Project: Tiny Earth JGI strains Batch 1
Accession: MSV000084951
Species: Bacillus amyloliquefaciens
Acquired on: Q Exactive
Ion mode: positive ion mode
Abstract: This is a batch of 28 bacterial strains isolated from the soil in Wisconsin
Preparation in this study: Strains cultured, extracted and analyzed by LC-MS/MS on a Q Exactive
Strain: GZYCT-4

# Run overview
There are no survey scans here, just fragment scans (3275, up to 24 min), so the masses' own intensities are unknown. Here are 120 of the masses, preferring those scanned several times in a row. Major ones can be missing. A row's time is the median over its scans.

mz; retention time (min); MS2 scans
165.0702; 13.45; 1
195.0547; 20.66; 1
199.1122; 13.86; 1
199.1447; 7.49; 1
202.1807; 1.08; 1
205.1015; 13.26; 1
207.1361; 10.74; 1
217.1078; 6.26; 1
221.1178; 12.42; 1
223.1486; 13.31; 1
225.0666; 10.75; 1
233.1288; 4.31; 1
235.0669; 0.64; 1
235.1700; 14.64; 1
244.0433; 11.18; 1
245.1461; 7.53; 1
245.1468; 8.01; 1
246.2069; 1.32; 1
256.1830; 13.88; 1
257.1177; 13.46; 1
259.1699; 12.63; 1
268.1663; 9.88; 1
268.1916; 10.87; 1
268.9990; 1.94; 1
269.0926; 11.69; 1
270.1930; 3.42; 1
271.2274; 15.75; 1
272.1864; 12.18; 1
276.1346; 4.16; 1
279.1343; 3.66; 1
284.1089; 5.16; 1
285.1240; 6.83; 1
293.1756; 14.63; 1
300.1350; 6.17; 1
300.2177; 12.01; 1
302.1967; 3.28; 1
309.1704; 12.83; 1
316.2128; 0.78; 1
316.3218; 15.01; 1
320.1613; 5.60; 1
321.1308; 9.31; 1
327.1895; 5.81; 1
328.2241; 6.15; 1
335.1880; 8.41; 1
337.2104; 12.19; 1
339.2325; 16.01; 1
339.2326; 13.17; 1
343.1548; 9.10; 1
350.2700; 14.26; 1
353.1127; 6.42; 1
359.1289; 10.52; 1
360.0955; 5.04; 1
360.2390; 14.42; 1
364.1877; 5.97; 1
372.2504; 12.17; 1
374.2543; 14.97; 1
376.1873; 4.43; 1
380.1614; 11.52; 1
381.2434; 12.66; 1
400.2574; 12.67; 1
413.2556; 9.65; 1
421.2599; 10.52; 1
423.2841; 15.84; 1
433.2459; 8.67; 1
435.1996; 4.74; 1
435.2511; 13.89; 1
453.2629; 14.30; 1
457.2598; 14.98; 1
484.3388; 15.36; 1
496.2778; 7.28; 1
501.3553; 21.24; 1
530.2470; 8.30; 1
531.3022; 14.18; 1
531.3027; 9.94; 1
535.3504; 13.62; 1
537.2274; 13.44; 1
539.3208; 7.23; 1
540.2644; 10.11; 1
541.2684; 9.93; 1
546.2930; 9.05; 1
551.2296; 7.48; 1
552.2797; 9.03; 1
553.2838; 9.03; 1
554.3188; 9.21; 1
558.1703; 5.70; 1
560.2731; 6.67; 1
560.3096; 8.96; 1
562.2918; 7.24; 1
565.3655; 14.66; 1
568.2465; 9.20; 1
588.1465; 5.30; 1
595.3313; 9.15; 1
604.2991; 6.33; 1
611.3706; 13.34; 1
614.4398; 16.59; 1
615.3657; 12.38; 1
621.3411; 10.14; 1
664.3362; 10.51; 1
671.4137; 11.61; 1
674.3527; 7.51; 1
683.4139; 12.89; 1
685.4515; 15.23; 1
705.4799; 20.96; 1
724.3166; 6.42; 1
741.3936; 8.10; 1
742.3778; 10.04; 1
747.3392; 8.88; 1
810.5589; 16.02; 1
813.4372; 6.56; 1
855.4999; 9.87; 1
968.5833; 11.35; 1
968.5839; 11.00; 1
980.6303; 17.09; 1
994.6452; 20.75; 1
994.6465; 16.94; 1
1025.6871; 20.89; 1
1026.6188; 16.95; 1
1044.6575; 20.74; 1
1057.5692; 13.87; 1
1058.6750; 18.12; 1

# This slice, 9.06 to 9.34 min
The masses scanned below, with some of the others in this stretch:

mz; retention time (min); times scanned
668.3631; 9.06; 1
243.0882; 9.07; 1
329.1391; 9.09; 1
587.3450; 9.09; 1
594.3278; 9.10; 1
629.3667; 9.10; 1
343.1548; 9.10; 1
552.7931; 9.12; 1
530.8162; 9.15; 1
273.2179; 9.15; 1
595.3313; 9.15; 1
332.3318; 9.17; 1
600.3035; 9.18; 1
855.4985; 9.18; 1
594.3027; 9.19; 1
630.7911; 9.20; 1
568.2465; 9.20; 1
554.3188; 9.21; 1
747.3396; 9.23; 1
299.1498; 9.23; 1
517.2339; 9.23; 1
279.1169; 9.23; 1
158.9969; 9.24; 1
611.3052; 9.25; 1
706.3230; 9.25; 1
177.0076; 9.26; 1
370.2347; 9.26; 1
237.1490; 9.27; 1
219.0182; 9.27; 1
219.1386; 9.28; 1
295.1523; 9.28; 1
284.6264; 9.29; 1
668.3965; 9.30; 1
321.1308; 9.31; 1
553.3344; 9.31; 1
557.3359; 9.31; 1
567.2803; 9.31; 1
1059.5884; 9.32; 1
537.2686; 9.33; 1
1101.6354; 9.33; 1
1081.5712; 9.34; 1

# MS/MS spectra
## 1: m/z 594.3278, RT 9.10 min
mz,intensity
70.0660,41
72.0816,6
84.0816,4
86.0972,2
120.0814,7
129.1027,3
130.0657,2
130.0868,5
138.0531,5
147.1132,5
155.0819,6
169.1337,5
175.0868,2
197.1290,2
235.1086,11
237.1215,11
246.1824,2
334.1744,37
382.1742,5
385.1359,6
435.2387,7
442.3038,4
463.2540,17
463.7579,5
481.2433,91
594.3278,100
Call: C30H45N5NaO6+; most likely C30H45N5O6 as [M+Na]+. No structure assigned. (p = 0.96).
Possible structures for C30H45N5O6 [M+Na]+ (probability):
  CCC(C)C(NC(=O)C(Cc1ccccc1)NC(=O)C1CCCN1C(=O)C1CCCN1C(=O)C(N)C(C)C)C(=O)O (in silico) (0.09)
  CC(C)CC(NC(=O)C(Cc1ccccc1)NC(=O)C1CCCN1C(=O)C1CCCN1C(=O)C(N)C(C)C)C(=O)O (0.08)
  something else (0.83)
Peak formulas, by exact mass:
  70.0660 C4H8N+
  72.0816 C4H10N+
  84.0816 C5H10N+
  120.0814 C8H10N+
  130.0868 C6H12NO2+
  138.0531 C5H9NNaO2+
  147.1132 C6H15N2O2+
  155.0819 C7H11N2O2+
  169.1337 C9H17N2O+
  235.1086 C12H15N2O3+
  237.1215 C10H18N2NaO3+
  435.2387 C23H32N4NaO3+
  442.3038 C21H40N5O5+
  463.2540 C21H36N4NaO6+
  481.2433 C24H34N4NaO5+
  594.3278 C30H45N5NaO6+ precursor

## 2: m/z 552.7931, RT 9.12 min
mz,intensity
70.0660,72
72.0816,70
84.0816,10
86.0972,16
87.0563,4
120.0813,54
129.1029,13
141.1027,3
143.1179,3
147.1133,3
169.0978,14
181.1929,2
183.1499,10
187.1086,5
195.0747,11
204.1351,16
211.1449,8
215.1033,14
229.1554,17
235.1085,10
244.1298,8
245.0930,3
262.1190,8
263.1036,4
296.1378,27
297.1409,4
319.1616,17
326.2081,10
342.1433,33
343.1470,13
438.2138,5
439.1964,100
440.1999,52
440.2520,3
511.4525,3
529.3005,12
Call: Small ions: 169.0978 C8H13N2O2+, 129.1029 C6H13N2O+, 120.0813 C8H10N+, 86.0972 C5H12N+, 84.0816 C5H10N+.

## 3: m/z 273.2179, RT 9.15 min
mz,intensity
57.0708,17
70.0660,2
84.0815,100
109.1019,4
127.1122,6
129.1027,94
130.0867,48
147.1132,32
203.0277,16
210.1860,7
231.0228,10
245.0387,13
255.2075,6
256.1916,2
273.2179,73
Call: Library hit: Lys-C8:0; C14H28N2O3; [M+H]+; C(CCCN)C(NC(=O)CCCCCCC)C(=O)O.
Peak formulas, by exact mass:
  57.0708 C4H9+ (*CCCC)
  84.0815 C5H10N+
  109.1019 C8H13+
  127.1122 C8H15O+ (*C(=O)CCCCCCC)
  129.1027 C6H13N2O+
  130.0867 C6H12NO2+ (*C(CCCCN)C(=O)O)
  147.1132 C6H15N2O2+ (*NC(CCCCN)C(=O)O)
  210.1860 C13H24NO+ (loss of CH5NO2)
  255.2075 C14H27N2O2+ (loss of H2O)
  256.1916 C14H26NO3+ (loss of NH3)
  273.2179 C14H29N2O3+ precursor

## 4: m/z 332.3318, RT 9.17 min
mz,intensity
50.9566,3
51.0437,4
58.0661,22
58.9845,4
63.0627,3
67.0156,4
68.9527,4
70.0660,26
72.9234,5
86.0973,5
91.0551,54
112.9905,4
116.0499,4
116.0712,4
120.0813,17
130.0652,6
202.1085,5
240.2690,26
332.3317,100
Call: Ion formula C23H42N+; adduct and structure open. (p = 1.00). Class: Benzene and substituted derivatives.
Peak formulas, by exact mass:
  58.0661 C3H8N+
  70.0660 C4H8N+
  86.0973 C5H12N+
  91.0551 C7H7+
  120.0813 C8H10N+
  240.2690 C16H34N+ (loss of C7H8)
  332.3317 C23H42N+ precursor

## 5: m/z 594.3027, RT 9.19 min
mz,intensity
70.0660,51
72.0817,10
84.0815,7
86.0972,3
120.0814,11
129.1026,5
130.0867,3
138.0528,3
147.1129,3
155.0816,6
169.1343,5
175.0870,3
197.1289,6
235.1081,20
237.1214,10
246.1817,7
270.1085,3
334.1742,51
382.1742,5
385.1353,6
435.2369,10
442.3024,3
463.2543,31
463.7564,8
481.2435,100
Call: Small ions: 169.1343 C9H17N2O+, 155.0816 C7H11N2O2+, 129.1026 C6H13N2O+, 120.0814 C8H10N+, 84.0815 C5H10N+.

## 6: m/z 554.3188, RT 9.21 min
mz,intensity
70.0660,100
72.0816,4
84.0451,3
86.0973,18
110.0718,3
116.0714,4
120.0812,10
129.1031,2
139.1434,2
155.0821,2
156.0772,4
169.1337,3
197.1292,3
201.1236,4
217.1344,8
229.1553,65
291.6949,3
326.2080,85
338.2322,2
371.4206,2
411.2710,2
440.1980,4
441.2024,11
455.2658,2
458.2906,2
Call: C26H44N5O8+; most likely C26H43N5O8 as [M+H]+. No structure assigned. (p = 0.96). Class: Polypeptides.
Possible structures for C26H43N5O8 [M+H]+ (probability):
  CCC(C)C(NC(=O)C1CCCN1C(=O)C1CCCN1C(=O)C(NC(=O)C(N)CC(=O)O)C(C)CC)C(=O)O (in silico) (0.11)
  something else (0.89)
Peak formulas, by exact mass:
  70.0660 C4H8N+
  86.0973 C5H12N+
  116.0714 C5H10NO2+
  120.0812 C8H10N+
  156.0772 C6H10N3O2+
  201.1236 C9H17N2O3+
  217.1344 C13H17N2O+
  229.1553 C11H21N2O3+
  326.2080 C16H28N3O4+

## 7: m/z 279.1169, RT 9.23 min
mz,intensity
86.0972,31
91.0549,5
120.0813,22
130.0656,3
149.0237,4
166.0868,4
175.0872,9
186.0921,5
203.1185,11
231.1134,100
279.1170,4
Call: C14H19N2O2S+; most likely C14H18N2O2S as [M+H]+. No structure assigned. (p = 0.98). Class: Carboxylic acids and derivatives.
Possible structures for C14H18N2O2S [M+H]+ (probability):
  3-benzyl-6-(2-methylsulfanylethyl)piperazine-2,5-dione, CSCCC1NC(=O)C(Cc2ccccc2)NC1=O (in silico) (0.16)
  something else (0.84)
Peak formulas, by exact mass:
  86.0972 C5H12N+
  91.0549 C7H7+
  120.0813 C8H10N+
  175.0872 C10H11N2O+
  186.0921 C12H12NO+ (loss of C2H7NOS)
  203.1185 C12H15N2O+ (loss of C2H4OS)
  231.1134 C13H15N2O2+ (loss of CH4S)
  279.1170 C14H19N2O2S+ precursor

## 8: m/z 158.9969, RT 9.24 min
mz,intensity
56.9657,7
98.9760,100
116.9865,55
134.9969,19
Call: Likely inorganic or metal-containing ion. (p = 0.80)

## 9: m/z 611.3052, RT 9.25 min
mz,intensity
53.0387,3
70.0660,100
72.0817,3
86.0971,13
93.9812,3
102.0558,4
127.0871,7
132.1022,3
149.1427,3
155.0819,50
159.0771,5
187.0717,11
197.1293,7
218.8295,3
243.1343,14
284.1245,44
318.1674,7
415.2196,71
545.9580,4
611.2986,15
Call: Small ions: 159.0771 C6H11N2O3+, 155.0819 C7H11N2O2+, 127.0871 C6H11N2O+, 86.0971 C5H12N+.

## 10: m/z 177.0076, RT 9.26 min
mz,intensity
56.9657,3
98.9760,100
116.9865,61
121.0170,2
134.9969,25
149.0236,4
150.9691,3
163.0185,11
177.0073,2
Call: Likely calcium adduct ion: CaC4H9O5+. (p = 0.91)

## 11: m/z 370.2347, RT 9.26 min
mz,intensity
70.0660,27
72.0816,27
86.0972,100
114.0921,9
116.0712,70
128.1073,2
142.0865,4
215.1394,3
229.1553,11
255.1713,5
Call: C18H32N3O5+; most likely C18H31N3O5 as [M+H]+. No structure assigned. (p = 1.00). Class: Carboxylic acids and derivatives.
Peak formulas, by exact mass:
  70.0660 C4H8N+
  72.0816 C4H10N+
  86.0972 C5H12N+
  114.0921 C6H12NO+
  116.0712 C5H10NO2+
  142.0865 C7H12NO2+
  229.1553 C11H21N2O3+
  255.1713 C13H23N2O3+

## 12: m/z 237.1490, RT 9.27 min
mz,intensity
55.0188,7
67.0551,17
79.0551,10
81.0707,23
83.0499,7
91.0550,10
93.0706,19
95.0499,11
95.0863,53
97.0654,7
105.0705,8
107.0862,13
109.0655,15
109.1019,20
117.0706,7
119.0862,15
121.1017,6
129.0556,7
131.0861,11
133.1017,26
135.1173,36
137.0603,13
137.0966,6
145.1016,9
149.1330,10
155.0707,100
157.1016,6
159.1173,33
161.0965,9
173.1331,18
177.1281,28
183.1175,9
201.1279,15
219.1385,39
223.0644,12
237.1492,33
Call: Ion formula C14H21O3+; adduct and structure open. (p = 1.00).
Peak formulas, by exact mass:
  55.0188 C3H3O+
  67.0551 C5H7+
  79.0551 C6H7+
  81.0707 C6H9+
  83.0499 C5H7O+
  91.0550 C7H7+
  93.0706 C7H9+
  95.0499 C6H7O+
  95.0863 C7H11+
  97.0654 C6H9O+
  105.0705 C8H9+
  107.0862 C8H11+
  109.0655 C7H9O+
  109.1019 C8H13+
  117.0706 C9H9+
  119.0862 C9H11+
  121.1017 C9H13+
  129.0556 C6H9O3+
  131.0861 C10H11+
  133.1017 C10H13+
  135.1173 C10H15+
  137.0603 C8H9O2+
  137.0966 C9H13O+
  145.1016 C11H13+ (loss of C3H8O3)
  149.1330 C11H17+ (loss of C3H4O3)
  155.0707 C8H11O3+ (loss of C6H10)
  157.1016 C12H13+
  159.1173 C12H15+ (loss of C2H6O3)
  161.0965 C11H13O+ (loss of C3H8O2)
  173.1331 C13H17+ (loss of CH2O2 + H2O)
  177.1281 C12H17O+ (loss of C2H4O2)
  183.1175 C14H15+ (loss of 3 H2O)
  201.1279 C14H17O+ (loss of 2 H2O)
  219.1385 C14H19O2+ (loss of H2O)
  237.1492 C14H21O3+ precursor

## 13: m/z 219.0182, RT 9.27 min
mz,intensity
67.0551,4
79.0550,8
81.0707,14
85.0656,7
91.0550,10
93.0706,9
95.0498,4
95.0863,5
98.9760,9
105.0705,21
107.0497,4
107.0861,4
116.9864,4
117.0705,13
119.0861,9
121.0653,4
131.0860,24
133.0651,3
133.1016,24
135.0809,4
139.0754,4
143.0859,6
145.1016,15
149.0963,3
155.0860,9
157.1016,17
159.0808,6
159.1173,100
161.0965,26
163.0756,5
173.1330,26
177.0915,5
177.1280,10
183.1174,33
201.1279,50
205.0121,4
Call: Unassigned.

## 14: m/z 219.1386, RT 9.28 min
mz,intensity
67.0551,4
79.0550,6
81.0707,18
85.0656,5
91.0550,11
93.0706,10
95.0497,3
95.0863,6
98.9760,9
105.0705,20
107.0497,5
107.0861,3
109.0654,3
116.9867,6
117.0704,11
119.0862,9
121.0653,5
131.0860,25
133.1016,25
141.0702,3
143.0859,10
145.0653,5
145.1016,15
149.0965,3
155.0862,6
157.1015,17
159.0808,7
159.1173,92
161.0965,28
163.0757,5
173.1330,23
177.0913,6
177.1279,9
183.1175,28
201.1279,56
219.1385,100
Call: Ion formula C14H19O2+; adduct and structure open. (p = 1.00).
Peak formulas, by exact mass:
  67.0551 C5H7+
  79.0550 C6H7+
  81.0707 C6H9+
  85.0656 C5H9O+
  91.0550 C7H7+
  93.0706 C7H9+
  95.0863 C7H11+
  105.0705 C8H9+
  107.0497 C7H7O+
  117.0704 C9H9+
  119.0862 C9H11+
  121.0653 C8H9O+ (loss of C6H10O)
  131.0860 C10H11+ (loss of C4H8O2)
  133.1016 C10H13+ (loss of C4H6O2)
  143.0859 C11H11+ (loss of C3H8O2)
  145.0653 C10H9O+ (loss of C4H10O)
  145.1016 C11H13+ (loss of C3H6O2)
  155.0862 C12H11+
  157.1015 C12H13+ (loss of C2H6O2)
  159.0808 C11H11O+ (loss of C3H8O)
  159.1173 C12H15+ (loss of C2H4O2)
  161.0965 C11H13O+ (loss of C3H6O)
  163.0757 C10H11O2+ (loss of C4H8)
  173.1330 C13H17+ (loss of CH2O2)
  177.0913 C11H13O2+ (loss of C3H6)
  177.1279 C12H17O+ (loss of C2H2O)
  183.1175 C14H15+ (loss of 2 H2O)
  201.1279 C14H17O+ (loss of H2O)
  219.1385 C14H19O2+ precursor

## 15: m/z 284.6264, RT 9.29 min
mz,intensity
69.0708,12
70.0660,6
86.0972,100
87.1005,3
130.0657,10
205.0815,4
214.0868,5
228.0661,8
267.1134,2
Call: Unknown.

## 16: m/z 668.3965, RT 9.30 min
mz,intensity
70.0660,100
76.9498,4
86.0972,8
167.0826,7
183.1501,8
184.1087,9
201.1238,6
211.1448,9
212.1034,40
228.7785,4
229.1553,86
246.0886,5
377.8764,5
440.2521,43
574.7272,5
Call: Tentatively CCC(C)C(N)C(=O)N1CCCC1C(=O)N1CCCC1C(=O)NC(CC(C)C)C(=O)NC(C(=O)NC(CCC(N)=O)C(=O)O)C(C)O or a related isomer (C31H53N7O9, [M+H]+). (p = 0.52). Class: Polypeptides.
Peak formulas, by exact mass:
  70.0660 C4H8N+
  86.0972 C5H12N+
  167.0826 C8H11N2O2+
  183.1501 C10H19N2O+
  184.1087 C8H14N3O2+
  201.1238 C9H17N2O3+
  211.1448 C11H19N2O2+
  212.1034 C9H14N3O3+
  229.1553 C11H21N2O3+
  246.0886 C12H12N3O3+
  440.2521 C20H34N5O6+

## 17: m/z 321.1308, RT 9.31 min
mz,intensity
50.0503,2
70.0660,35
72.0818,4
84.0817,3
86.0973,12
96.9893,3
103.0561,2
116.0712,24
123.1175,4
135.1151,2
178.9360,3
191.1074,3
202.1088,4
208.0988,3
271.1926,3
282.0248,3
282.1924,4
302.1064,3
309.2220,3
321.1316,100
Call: Small ions: 123.1175 C9H15+, 116.0712 C5H10NO2+.

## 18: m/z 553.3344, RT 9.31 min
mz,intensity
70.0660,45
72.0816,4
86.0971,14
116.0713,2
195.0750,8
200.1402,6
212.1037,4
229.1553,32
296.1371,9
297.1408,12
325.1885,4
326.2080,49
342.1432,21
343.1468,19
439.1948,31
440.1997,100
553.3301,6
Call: C26H45N6O7+; most likely C26H44N6O7 as [M+H]+. No structure assigned. This scan alone may not settle the call. (p = 0.84).
Peak formulas, by exact mass:
  70.0660 C4H8N+
  72.0816 C4H10N+
  86.0971 C5H12N+
  200.1402 C9H18N3O2+
  212.1037 C9H14N3O3+
  229.1553 C11H21N2O3+
  296.1371 C12H18N5O4+
  297.1408 C9H21N4O7+
  325.1885 C15H25N4O4+
  326.2080 C16H28N3O4+
  342.1432 C15H22N2O7+•
  439.1948 C18H27N6O7+
  553.3301 C26H45N6O7+ precursor

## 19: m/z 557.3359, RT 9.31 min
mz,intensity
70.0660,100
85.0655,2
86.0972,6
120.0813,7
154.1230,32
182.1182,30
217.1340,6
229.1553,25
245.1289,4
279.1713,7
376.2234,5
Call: C30H45N4O6+; most likely C30H44N4O6 as [M+H]+. No structure assigned. (p = 0.97). Class: Polypeptides.
Peak formulas, by exact mass:
  70.0660 C4H8N+
  86.0972 C5H12N+
  120.0813 C8H10N+
  154.1230 C9H16NO+
  182.1182 C10H16NO2+
  217.1340 C13H17N2O+
  229.1553 C11H21N2O3+
  245.1289 C14H17N2O2+
  279.1713 C15H23N2O3+
  376.2234 C20H30N3O4+

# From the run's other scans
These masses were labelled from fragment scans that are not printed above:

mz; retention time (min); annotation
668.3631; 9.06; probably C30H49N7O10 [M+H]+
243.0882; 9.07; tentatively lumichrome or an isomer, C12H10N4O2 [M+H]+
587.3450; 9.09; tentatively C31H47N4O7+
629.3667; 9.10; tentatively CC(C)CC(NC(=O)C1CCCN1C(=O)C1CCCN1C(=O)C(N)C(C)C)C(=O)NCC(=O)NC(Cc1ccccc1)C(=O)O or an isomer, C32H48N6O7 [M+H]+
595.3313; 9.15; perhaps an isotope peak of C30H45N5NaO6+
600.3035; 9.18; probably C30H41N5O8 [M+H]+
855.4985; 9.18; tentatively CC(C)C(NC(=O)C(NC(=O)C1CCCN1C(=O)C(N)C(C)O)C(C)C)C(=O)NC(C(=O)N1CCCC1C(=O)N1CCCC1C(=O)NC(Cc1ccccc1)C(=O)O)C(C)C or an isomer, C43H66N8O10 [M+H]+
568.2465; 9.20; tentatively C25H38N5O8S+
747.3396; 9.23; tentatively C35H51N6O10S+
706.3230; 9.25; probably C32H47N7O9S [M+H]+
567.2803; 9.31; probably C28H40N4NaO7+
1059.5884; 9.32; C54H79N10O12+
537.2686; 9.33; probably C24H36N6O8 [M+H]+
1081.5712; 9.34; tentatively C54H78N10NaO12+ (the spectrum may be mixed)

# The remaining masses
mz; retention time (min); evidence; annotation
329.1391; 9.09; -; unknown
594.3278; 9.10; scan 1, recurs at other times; probably C30H45N5O6 [M+Na]+ (perhaps background, or a peak's tail)
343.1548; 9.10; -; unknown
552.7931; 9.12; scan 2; unknown
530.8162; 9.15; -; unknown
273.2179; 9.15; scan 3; putatively Lys-C8:0, C14H28N2O3 [M+H]+
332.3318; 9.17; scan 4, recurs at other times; C23H42N+ (perhaps background, or a peak's tail)
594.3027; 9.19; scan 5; unknown
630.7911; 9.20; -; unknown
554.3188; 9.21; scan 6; probably C26H43N5O8 [M+H]+
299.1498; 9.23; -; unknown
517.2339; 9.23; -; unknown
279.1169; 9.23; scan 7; probably C14H18N2O2S [M+H]+
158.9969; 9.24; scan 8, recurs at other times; probably an inorganic or metal-containing ion (perhaps background, or a peak's tail)
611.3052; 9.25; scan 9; unknown
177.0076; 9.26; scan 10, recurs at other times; probably a calcium adduct ion (perhaps background, or a peak's tail)
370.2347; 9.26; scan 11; probably C18H31N3O5 [M+H]+
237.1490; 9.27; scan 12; C14H21O3+
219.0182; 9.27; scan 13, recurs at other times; unknown (perhaps background, or a peak's tail)
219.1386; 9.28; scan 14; C14H19O2+
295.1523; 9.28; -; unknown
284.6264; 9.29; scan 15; unknown
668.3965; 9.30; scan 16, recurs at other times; tentatively CCC(C)C(N)C(=O)N1CCCC1C(=O)N1CCCC1C(=O)NC(CC(C)C)C(=O)NC(C(=O)NC(CCC(N)=O)C(=O)O)C(C)O or an isomer, C31H53N7O9 [M+H]+ (perhaps background, or a peak's tail)
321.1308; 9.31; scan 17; unknown
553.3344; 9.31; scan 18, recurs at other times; probably C26H44N6O7 [M+H]+ (perhaps background, or a peak's tail)
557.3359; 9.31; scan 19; probably C30H44N4O6 [M+H]+
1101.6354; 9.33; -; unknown